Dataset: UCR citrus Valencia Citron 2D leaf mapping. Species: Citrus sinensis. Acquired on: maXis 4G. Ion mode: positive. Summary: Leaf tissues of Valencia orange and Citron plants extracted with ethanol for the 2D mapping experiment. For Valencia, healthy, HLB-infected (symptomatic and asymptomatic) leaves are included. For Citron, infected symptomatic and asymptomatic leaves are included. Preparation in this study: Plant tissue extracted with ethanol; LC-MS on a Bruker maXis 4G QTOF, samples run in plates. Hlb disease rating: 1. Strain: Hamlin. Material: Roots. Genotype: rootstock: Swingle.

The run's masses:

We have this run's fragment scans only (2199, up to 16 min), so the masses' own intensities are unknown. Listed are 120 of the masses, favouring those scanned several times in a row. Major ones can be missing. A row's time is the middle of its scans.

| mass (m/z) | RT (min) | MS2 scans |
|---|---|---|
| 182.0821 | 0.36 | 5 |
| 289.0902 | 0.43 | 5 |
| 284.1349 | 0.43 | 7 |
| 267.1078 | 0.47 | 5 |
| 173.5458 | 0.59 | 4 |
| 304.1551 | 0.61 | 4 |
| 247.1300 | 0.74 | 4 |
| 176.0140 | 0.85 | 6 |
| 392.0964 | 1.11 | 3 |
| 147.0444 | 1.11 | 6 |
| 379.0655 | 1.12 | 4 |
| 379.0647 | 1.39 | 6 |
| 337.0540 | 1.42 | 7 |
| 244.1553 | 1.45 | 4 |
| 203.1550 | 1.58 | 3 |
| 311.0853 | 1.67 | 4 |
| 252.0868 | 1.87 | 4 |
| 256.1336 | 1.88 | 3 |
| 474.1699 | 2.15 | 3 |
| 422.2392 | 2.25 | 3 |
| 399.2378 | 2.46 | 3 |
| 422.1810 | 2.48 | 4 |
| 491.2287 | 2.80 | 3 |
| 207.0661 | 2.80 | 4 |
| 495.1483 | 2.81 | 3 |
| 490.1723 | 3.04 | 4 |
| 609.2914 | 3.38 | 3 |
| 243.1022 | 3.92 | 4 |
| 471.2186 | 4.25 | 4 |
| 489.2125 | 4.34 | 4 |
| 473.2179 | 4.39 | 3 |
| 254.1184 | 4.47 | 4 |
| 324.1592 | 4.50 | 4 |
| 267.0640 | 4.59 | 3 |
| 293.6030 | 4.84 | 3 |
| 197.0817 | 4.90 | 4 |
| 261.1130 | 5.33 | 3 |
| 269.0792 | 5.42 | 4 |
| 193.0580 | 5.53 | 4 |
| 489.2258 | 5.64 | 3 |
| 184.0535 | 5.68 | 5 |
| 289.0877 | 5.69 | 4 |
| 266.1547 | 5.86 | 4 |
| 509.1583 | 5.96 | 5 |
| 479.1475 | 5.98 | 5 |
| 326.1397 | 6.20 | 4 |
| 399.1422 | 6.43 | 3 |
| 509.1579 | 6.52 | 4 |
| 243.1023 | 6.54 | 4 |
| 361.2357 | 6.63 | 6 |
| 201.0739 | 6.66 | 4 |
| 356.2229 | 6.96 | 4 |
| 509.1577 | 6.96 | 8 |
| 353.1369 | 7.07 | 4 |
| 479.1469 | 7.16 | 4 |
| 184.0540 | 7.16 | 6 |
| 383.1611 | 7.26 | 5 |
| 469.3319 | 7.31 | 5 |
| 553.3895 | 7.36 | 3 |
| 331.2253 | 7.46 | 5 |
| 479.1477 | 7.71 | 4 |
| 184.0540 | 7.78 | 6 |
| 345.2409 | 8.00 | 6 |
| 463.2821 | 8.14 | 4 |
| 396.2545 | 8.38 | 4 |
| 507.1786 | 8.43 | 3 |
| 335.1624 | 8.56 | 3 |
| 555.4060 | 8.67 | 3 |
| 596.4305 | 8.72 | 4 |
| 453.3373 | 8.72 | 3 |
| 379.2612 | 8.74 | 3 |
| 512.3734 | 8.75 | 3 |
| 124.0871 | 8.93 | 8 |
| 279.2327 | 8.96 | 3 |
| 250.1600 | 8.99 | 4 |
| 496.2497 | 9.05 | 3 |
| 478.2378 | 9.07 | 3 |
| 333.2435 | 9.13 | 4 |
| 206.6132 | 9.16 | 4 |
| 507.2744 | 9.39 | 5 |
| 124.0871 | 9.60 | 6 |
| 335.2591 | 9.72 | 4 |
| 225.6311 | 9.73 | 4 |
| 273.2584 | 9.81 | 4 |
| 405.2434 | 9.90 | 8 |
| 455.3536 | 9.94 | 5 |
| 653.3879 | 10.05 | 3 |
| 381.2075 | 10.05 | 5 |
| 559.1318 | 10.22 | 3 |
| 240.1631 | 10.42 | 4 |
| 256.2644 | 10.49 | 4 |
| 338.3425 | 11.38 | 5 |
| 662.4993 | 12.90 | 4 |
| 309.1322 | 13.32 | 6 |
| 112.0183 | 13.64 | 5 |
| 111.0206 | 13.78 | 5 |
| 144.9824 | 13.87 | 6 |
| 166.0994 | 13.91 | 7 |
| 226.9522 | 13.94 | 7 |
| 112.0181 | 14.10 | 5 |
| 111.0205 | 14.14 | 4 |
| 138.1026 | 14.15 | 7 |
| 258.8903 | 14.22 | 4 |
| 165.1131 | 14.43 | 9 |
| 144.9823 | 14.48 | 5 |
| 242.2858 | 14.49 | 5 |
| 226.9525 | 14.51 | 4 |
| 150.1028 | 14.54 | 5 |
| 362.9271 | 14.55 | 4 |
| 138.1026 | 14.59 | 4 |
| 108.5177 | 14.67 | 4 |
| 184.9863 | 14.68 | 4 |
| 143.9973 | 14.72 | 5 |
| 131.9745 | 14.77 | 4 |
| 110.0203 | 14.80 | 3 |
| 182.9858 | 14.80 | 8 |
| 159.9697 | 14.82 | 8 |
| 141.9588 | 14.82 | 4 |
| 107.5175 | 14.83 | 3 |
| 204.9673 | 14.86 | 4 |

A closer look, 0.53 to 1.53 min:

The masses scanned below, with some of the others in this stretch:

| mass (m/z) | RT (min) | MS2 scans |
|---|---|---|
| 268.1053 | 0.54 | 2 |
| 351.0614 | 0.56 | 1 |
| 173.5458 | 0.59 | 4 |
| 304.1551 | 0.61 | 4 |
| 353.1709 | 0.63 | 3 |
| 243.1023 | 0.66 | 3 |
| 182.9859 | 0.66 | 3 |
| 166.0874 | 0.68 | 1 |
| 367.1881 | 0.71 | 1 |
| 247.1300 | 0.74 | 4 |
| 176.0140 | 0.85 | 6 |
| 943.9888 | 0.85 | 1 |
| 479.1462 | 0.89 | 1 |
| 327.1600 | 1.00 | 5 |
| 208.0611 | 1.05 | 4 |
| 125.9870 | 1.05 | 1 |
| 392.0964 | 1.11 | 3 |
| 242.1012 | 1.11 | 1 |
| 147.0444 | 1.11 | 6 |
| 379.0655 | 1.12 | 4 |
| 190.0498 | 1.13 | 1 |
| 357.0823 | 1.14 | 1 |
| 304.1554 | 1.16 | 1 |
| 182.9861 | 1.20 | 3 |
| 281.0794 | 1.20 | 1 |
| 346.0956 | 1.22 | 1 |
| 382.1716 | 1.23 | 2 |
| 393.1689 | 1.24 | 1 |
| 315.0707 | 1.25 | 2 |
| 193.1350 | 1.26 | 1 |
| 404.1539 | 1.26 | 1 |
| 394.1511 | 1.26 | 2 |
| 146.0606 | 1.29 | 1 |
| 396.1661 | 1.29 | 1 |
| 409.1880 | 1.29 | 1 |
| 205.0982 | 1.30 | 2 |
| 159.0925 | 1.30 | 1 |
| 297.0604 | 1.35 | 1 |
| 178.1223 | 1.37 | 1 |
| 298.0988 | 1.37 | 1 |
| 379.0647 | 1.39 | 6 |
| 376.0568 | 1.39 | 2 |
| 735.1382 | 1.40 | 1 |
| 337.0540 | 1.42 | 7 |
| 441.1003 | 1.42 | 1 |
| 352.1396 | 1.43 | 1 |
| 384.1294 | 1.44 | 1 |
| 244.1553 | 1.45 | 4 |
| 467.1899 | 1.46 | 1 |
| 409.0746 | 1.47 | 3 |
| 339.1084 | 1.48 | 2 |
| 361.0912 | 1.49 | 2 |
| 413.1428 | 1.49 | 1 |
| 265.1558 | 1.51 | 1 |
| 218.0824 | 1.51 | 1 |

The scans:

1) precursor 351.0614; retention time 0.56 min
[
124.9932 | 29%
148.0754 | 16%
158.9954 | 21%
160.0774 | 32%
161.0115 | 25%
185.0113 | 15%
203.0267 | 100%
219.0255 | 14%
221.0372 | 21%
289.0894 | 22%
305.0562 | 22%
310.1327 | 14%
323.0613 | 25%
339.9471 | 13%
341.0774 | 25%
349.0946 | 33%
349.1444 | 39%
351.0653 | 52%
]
Precursor loses CH2O2 to 305.0562.

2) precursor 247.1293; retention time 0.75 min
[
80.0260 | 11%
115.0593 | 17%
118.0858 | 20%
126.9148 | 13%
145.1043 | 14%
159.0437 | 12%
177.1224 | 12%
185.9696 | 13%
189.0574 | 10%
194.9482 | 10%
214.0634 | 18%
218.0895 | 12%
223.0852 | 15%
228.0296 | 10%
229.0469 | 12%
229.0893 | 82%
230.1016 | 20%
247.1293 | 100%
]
The ion is C10H19N2O5+. A better scan would help confirm this.

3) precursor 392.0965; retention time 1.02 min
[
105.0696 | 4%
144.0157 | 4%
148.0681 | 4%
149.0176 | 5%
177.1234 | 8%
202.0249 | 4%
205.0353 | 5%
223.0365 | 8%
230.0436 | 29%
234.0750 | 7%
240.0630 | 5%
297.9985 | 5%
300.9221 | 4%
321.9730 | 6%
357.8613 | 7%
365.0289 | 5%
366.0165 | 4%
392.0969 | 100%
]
Ion C16H19NNaO9+, likely [M+Na]+ of C16H19NO9; structure open. A better scan would help confirm this. Confidence 0.85.
Chance of each structure for C16H19NO9 [M+Na]+:
- O=C(O)CC1(OC2OC(CO)C(O)C(O)C2O)C(=O)Nc2ccccc21, p=13%
- none of these, p=87%
Fragment ions:
- 105.0696 C8H9+
- 205.0353 C7H9O7+ (C9H10NNaO2 lost)
- 223.0365 C12H8NaO3+ (C4H11NO6 lost)
- 230.0436 C10H9NNaO4+ (C6H10O5 lost)
- 240.0630 C12H11NNaO3+ (C4H8O6 lost)
- 392.0969 C16H19NNaO9+ (precursor)

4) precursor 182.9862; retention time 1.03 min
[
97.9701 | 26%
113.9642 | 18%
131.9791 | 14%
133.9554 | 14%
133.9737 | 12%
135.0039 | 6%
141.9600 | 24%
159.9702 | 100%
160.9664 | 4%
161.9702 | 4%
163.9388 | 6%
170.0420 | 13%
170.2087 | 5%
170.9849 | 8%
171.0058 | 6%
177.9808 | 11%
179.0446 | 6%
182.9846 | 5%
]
Reads as inorganic or metal-containing ion. Confidence 0.80.

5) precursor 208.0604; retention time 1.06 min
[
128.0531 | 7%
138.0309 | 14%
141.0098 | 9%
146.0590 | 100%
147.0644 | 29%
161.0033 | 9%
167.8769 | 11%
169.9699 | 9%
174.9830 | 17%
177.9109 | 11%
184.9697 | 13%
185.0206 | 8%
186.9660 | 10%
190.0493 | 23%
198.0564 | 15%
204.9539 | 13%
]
Ion C10H10NO4+, likely [M+H]+ of C10H9NO4; structure open. Confidence 0.75.
Fragment ions:
- 146.0590 C9H8NO+ (CH2O3 lost)
- 190.0493 C10H8NO3+ (H2O lost)

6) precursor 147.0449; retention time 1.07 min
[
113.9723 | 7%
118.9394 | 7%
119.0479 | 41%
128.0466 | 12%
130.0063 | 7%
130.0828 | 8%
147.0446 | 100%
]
Best ion formula, uncertain: C9H7O2+. Confidence 0.66.
Fragment ions:
- 119.0479 C8H7O+ (CO lost)
- 147.0446 C9H7O2+ (precursor)

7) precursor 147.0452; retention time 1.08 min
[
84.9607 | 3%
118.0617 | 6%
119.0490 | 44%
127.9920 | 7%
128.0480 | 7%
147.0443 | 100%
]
The ion is C9H7O2+. A better scan would help confirm this. Confidence 0.91.
Fragment ions:
- 119.0490 C8H7O+ (CO lost)
- 147.0443 C9H7O2+ (precursor)

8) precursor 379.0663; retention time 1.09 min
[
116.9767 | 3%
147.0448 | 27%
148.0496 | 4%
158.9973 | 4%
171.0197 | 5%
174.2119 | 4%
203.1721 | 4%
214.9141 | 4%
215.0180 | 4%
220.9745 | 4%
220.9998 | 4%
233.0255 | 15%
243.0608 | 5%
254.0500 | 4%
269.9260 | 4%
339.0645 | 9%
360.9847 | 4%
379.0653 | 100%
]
Best ion formula, uncertain: C15H16NaO10+. A better scan would help confirm this.

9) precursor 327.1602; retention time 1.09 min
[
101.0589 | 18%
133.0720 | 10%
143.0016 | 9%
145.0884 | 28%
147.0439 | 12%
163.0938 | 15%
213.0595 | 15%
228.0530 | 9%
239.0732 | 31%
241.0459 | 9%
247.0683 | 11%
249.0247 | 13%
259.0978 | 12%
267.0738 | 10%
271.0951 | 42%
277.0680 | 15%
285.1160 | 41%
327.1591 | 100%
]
The ion is C20H23O4+. A better scan would help confirm this.

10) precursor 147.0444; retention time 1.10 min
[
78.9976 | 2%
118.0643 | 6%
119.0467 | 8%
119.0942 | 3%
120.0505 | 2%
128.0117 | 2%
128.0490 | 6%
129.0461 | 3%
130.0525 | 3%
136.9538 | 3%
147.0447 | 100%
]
Best ion formula, uncertain: C9H7O2+.

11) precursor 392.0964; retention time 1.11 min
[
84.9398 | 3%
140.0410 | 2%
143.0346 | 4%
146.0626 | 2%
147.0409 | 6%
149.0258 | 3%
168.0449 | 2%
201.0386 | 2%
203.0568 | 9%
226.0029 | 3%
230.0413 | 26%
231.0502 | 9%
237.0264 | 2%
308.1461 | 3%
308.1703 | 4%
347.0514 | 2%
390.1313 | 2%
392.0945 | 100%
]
Ion C16H19NNaO9+, likely [M+Na]+ of C16H19NO9; structure open. A better scan would help confirm this. Confidence 0.89.
Chance of each structure for C16H19NO9 [M+Na]+:
- O=C(O)CC1(OC2OC(CO)C(O)C(O)C2O)C(=O)Nc2ccccc21, p=13%
- none of these, p=87%
Fragment ions:
- 143.0346 C6H7O4+
- 147.0409 C7H8NaO2+
- 168.0449 C11H6NO+
- 203.0568 C8H11O6+ (C8H8NNaO3 lost)
- 230.0413 C10H9NNaO4+ (C6H10O5 lost)
- 231.0502 C9H11O7+ (C7H8NNaO2 lost)
- 392.0945 C16H19NNaO9+ (precursor)

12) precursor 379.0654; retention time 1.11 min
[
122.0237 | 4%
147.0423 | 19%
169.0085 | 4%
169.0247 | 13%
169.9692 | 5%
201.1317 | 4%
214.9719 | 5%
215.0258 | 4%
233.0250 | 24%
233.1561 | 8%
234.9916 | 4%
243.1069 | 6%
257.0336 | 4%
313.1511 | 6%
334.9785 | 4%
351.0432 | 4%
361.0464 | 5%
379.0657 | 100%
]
Best ion formula, uncertain: C15H16NaO10+. A better scan would help confirm this.

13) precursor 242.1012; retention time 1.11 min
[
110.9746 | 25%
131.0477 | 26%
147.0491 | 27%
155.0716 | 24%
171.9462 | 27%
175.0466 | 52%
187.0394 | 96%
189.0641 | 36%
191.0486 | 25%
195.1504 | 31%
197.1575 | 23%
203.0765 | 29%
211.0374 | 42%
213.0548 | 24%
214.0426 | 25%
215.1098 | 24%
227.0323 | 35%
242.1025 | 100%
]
The ion is C9H17NNaO5+. This ion alone may not settle the call. Much of the strong signal is not assigned to this ion.

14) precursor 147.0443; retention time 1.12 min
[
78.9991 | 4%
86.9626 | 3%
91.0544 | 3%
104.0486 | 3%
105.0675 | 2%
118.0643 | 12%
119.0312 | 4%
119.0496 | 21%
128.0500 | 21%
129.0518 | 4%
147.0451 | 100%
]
Best ion formula, uncertain: C9H7O2+.

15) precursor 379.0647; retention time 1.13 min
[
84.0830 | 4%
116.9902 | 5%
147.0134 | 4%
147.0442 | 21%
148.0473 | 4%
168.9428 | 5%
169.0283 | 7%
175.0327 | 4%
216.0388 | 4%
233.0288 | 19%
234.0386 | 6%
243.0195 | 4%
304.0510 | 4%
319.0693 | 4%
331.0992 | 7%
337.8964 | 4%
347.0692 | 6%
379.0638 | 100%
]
Best ion formula, uncertain: C15H16NaO10+. A better scan would help confirm this.

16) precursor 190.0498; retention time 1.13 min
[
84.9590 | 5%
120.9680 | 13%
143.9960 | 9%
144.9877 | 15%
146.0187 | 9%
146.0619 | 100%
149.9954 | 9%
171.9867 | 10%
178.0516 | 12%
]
Elutes with scan 5, and together they fit one molecule, C10H9NO4, as [M+H]+ there and [M+H-H2O]+ here. That would make the ion C10H8NO3+.

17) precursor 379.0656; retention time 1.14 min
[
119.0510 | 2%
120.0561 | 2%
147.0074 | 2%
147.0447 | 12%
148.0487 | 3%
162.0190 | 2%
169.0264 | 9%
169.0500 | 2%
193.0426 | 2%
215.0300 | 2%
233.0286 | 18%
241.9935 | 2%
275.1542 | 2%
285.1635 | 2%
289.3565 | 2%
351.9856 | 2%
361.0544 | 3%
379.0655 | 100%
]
Best ion formula, uncertain: C15H16NaO10+. A better scan would help confirm this. Confidence 0.82.
Chance of each structure for C15H16O10 [M+Na]+:
- Coumaroyl + C6H9O8, O=C(C=Cc1ccc(O)cc1)OC(C(=O)O)C(O)C(O)C(O)C(=O)O, p=15%
- none of these, p=85%
Fragment ions:
- 147.0447 C9H7O2+
- 169.0264 C9H6NaO2+
- 169.0500 C8H9O4+
- 215.0300 C10H8NaO4+ (C5H8O6 lost)
- 361.0544 C15H14NaO9+ (H2O lost)
- 379.0655 C15H16NaO10+ (precursor)

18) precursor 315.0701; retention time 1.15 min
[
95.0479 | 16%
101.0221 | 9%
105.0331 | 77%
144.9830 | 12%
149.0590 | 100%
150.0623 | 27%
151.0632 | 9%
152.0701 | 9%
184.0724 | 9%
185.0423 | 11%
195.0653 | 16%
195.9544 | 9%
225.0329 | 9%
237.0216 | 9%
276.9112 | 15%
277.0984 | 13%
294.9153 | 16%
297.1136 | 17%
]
[M+H]+ of C13H14O9; best candidate, uncertain: 2-benzoyloxy-3,4,5-trihydroxyhexanedioic acid, O=C(OC(C(=O)O)C(O)C(O)C(O)C(=O)O)c1ccccc1. A better scan would help confirm this. Confidence 0.59.
Chance of each structure for C13H14O9 [M+H]+:
- 2-benzoyloxy-3,4,5-trihydroxyhexanedioic acid, O=C(OC(C(=O)O)C(O)C(O)C(O)C(=O)O)c1ccccc1, p=59%
- none of these, p=41%
Fragment ions:
- 95.0479 C6H7O+
- 101.0221 C4H5O3+
- 105.0331 C7H5O+
- 149.0590 C9H9O2+ (C4H6O7 lost)
- 195.0653 C10H11O4+ (C3H4O5 lost)

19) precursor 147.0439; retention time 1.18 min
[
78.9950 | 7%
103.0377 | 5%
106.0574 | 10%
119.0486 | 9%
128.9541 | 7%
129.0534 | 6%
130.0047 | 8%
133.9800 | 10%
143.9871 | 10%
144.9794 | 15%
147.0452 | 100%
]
Best ion formula, uncertain: C9H7O2+.

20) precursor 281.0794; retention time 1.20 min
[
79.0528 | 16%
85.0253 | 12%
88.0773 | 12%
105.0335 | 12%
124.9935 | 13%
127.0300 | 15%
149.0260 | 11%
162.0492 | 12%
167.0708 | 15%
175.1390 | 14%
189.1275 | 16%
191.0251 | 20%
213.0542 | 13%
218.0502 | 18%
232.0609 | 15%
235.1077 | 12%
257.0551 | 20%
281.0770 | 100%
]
The ion is C15H14NaO4+. This ion alone may not settle the call.

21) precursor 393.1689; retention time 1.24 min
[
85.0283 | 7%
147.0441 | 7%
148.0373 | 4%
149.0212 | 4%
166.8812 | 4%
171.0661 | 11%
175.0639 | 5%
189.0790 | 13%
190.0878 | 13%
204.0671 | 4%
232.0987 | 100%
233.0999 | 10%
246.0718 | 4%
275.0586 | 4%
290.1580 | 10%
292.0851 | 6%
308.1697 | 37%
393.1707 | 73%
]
Precursor loses C8H13NO5 to 190.0878. Tentative formulas, best first: C16H29N2O7S+, score 0.10.

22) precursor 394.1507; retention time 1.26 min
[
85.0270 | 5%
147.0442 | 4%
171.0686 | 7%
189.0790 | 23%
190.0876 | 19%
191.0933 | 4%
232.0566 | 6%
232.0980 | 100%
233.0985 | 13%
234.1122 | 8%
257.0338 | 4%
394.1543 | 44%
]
Ion C19H24NO8+, likely [M+H]+ of C19H23NO8; structure open. A better scan would help confirm this. Confidence 0.71.
Fragment ions:
- 85.0270 C4H5O2+
- 147.0442 C9H7O2+
- 190.0876 C11H12NO2+
- 232.0980 C13H14NO3+ (C6H10O5 lost)
- 234.1122 C13H16NO3+ (C6H8O5 lost)
- 394.1543 C19H24NO8+ (precursor)

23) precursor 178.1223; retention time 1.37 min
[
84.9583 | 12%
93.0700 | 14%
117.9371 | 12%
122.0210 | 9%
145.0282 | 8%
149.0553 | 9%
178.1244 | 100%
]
Best ion formula, uncertain: C11H16NO+.

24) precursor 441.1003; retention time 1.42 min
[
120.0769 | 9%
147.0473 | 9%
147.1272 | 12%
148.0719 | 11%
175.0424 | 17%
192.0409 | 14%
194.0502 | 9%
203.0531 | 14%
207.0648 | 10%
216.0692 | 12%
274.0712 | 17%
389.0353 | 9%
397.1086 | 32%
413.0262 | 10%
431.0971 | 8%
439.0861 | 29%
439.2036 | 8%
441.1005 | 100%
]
Best ion formula, uncertain: C17H22NaO12+. A better scan would help confirm this.

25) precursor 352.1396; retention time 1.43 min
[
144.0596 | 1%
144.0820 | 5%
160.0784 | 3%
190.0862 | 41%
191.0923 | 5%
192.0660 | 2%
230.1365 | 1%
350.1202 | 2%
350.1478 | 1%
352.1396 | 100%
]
Ion C17H22NO7+, likely [M+H]+ of C17H21NO7; structure open. A better scan would help confirm this. Confidence 0.91.
Chance of each structure for C17H21NO7 [M+H]+:
- Cn1c(=O)cc(COC2OC(CO)C(O)C(O)C2O)c2ccccc21 (in silico), p=11%
- Cn1c(COC2OC(CO)C(O)C(O)C2O)cc(=O)c2ccccc21 (in silico), p=8%
- none of these, p=81%
Fragment ions:
- 144.0820 C10H10N+
- 190.0862 C11H12NO2+ (C6H10O5 lost)
- 352.1396 C17H22NO7+ (precursor)

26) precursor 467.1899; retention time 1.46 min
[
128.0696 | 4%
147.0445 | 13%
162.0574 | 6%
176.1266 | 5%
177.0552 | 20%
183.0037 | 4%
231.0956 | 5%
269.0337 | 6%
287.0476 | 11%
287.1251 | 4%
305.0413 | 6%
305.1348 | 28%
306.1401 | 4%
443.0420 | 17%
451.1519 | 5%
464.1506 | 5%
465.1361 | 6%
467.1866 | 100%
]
Best ion formula, uncertain: C21H32NaO10+. A better scan would help confirm this.

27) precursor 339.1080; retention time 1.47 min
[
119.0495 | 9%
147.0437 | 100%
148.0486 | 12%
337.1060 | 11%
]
Ion C16H19O8+, likely [M+H]+ of C16H18O8; structure open. Confidence 0.97.
Chance of each structure for C16H18O8 [M+H]+:
- O=C(C=Cc1ccc(O)cc1)OC1CC(O)(C(=O)O)CC(O)C1O, p=26%
- 4-P-Coumaroylquinic acid, O=C(C=Cc1ccc(O)cc1)OC1C(O)CC(O)(C(=O)O)CC1O, p=15%
- O=C(C=Cc1ccc(O)cc1)OC1(C(=O)O)CC(O)C(O)C(O)C1, p=5%
- O=C(C=Cc1ccc(O)cc1)OC(=O)C1(O)CC(O)C(O)C(O)C1, p=4%
- none of these, p=50%
Fragment ions:
- 119.0495 C8H7O+
- 147.0437 C9H7O2+ (C7H12O6 lost)

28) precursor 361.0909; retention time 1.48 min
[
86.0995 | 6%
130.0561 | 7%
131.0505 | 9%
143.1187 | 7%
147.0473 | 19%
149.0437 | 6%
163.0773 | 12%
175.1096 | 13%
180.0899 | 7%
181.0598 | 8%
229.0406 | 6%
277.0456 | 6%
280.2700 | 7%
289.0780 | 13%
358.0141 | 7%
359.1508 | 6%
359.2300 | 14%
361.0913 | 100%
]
Elutes with scan 27, and the two masses fit one molecule, C16H18O8, as [M+H]+ there and [M+Na]+ here. So this ion is probably C16H18NaO8+.

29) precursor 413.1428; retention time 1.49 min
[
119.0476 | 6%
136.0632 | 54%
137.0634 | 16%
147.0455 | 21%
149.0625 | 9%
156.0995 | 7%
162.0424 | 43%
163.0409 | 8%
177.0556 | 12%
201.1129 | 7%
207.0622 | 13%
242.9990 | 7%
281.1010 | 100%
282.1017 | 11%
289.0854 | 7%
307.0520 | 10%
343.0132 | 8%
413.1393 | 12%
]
[M+H]+ of C15H20N6O8; best candidate, uncertain: N6-Threonylcarbamoyladenosine, CC(O)C(NC(=O)Nc1ncnc2c1ncn2C1OC(CO)C(O)C1O)C(=O)O. Confidence 0.52. Class: Purine nucleosides.
Chance of each structure for C15H20N6O8 [M+H]+:
- N6-Threonylcarbamoyladenosine, CC(O)C(NC(=O)Nc1ncnc2c1ncn2C1OC(CO)C(O)C1O)C(=O)O, p=52%
- CC(O)C(NC(=O)Nc1ncnc2c1ncn2C1(CO)OCC(O)C1O)C(=O)O, p=7%
- CC(O)C(NC(=O)Nc1ncnc2c1ncn2C1(O)COC(CO)C1O)C(=O)O, p=4%
- none of these, p=37%
Fragment ions:
- 147.0455 C9H7O2+
- 177.0556 C10H9O3+
- 413.1393 C15H21N6O8+ (precursor)

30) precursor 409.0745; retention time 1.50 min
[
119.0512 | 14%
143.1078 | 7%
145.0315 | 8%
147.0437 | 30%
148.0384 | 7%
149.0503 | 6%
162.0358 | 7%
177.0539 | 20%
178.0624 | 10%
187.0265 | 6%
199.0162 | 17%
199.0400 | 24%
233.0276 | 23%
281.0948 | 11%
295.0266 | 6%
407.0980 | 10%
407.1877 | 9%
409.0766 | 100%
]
By mass alone: 143.1078 C8H15O2+. Tentative formulas, best first: C14H21N2O8S2+, score 0.11.

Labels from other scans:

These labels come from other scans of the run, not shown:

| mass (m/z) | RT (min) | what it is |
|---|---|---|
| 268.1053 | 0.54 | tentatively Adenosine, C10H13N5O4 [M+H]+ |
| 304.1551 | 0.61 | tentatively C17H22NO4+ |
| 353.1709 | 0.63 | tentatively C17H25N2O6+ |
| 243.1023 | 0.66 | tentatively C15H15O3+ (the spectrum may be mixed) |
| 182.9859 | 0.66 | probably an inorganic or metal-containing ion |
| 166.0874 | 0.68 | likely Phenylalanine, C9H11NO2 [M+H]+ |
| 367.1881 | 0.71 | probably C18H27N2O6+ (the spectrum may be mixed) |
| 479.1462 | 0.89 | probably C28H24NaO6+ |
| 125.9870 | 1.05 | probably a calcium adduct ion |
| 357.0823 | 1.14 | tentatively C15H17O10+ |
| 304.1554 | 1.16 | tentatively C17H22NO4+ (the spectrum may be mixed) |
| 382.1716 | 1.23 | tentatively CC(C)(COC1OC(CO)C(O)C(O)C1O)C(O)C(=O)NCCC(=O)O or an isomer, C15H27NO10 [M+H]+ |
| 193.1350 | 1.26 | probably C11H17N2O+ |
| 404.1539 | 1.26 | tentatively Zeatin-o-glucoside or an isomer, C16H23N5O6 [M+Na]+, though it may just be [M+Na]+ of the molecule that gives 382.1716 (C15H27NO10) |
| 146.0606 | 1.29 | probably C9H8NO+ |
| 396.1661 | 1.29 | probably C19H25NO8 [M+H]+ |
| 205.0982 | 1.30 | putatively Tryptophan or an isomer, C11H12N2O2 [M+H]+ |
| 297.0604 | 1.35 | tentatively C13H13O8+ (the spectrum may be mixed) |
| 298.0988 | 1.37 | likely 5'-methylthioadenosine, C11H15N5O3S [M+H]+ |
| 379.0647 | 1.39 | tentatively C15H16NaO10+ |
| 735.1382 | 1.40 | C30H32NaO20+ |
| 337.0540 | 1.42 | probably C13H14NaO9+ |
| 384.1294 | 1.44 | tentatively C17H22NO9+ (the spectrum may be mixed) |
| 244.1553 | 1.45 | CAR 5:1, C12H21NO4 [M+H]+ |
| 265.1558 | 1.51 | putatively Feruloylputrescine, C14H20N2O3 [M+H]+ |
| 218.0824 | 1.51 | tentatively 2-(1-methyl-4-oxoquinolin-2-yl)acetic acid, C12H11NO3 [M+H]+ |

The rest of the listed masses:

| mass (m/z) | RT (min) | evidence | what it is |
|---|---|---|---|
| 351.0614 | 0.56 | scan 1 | unassigned |
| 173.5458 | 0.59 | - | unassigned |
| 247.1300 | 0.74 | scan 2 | probably C10H19N2O5+ |
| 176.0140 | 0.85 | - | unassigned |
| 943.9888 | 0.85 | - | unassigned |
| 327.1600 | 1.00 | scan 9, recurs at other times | probably C20H23O4+ (perhaps background, or a peak's tail) |
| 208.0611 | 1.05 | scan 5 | probably C10H9NO4 [M+H]+ |
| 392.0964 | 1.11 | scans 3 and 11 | probably C16H19NO9 [M+Na]+ |
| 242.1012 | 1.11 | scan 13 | probably C9H17NNaO5+ (the spectrum may be mixed) |
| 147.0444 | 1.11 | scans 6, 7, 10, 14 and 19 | tentatively C9H7O2+ |
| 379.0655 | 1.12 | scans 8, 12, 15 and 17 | tentatively C15H16NaO10+ |
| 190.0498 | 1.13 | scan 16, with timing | probably [M+H-H2O]+ of the molecule that gives 208.0611 (C10H9NO4) |
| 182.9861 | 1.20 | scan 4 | probably an inorganic or metal-containing ion |
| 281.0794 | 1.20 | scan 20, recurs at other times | probably C15H14NaO4+ (perhaps background, or a peak's tail) |
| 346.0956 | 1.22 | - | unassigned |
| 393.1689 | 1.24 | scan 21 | unassigned |
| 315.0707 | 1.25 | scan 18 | tentatively 2-benzoyloxy-3,4,5-trihydroxyhexanedioic acid, C13H14O9 [M+H]+ |
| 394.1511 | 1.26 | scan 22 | probably C19H23NO8 [M+H]+ |
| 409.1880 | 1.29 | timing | probably [2M+H]+ of the molecule that gives 205.0982 (putatively Tryptophan or an isomer) |
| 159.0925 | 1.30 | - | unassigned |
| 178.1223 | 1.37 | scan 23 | tentatively C11H16NO+ |
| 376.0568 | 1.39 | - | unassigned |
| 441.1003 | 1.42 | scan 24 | tentatively C17H22NaO12+ |
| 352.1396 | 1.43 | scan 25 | probably C17H21NO7 [M+H]+ |
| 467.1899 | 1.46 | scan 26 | tentatively C21H32NaO10+ |
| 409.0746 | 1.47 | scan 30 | unassigned |
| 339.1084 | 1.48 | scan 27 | probably C16H18O8 [M+H]+ |
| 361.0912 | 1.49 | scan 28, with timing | probably [M+Na]+ of the molecule that gives 339.1084 (C16H18O8) |
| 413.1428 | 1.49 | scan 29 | tentatively N6-Threonylcarbamoyladenosine, C15H20N6O8 [M+H]+ |

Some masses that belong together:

- At 1.05 min, 2 masses probably come from one molecule, C10H9NO4: 208.0611 [M+H]+ and 190.0498 [M+H-H2O]+.
- At 1.30 min, 2 masses probably come from one molecule, putatively Tryptophan or an isomer (C11H12N2O2): 205.0982 [M+H]+ and 409.1880 [2M+H]+.
- At 1.48 min, 2 masses probably come from one molecule, C16H18O8: 339.1084 [M+H]+ and 361.0912 [M+Na]+.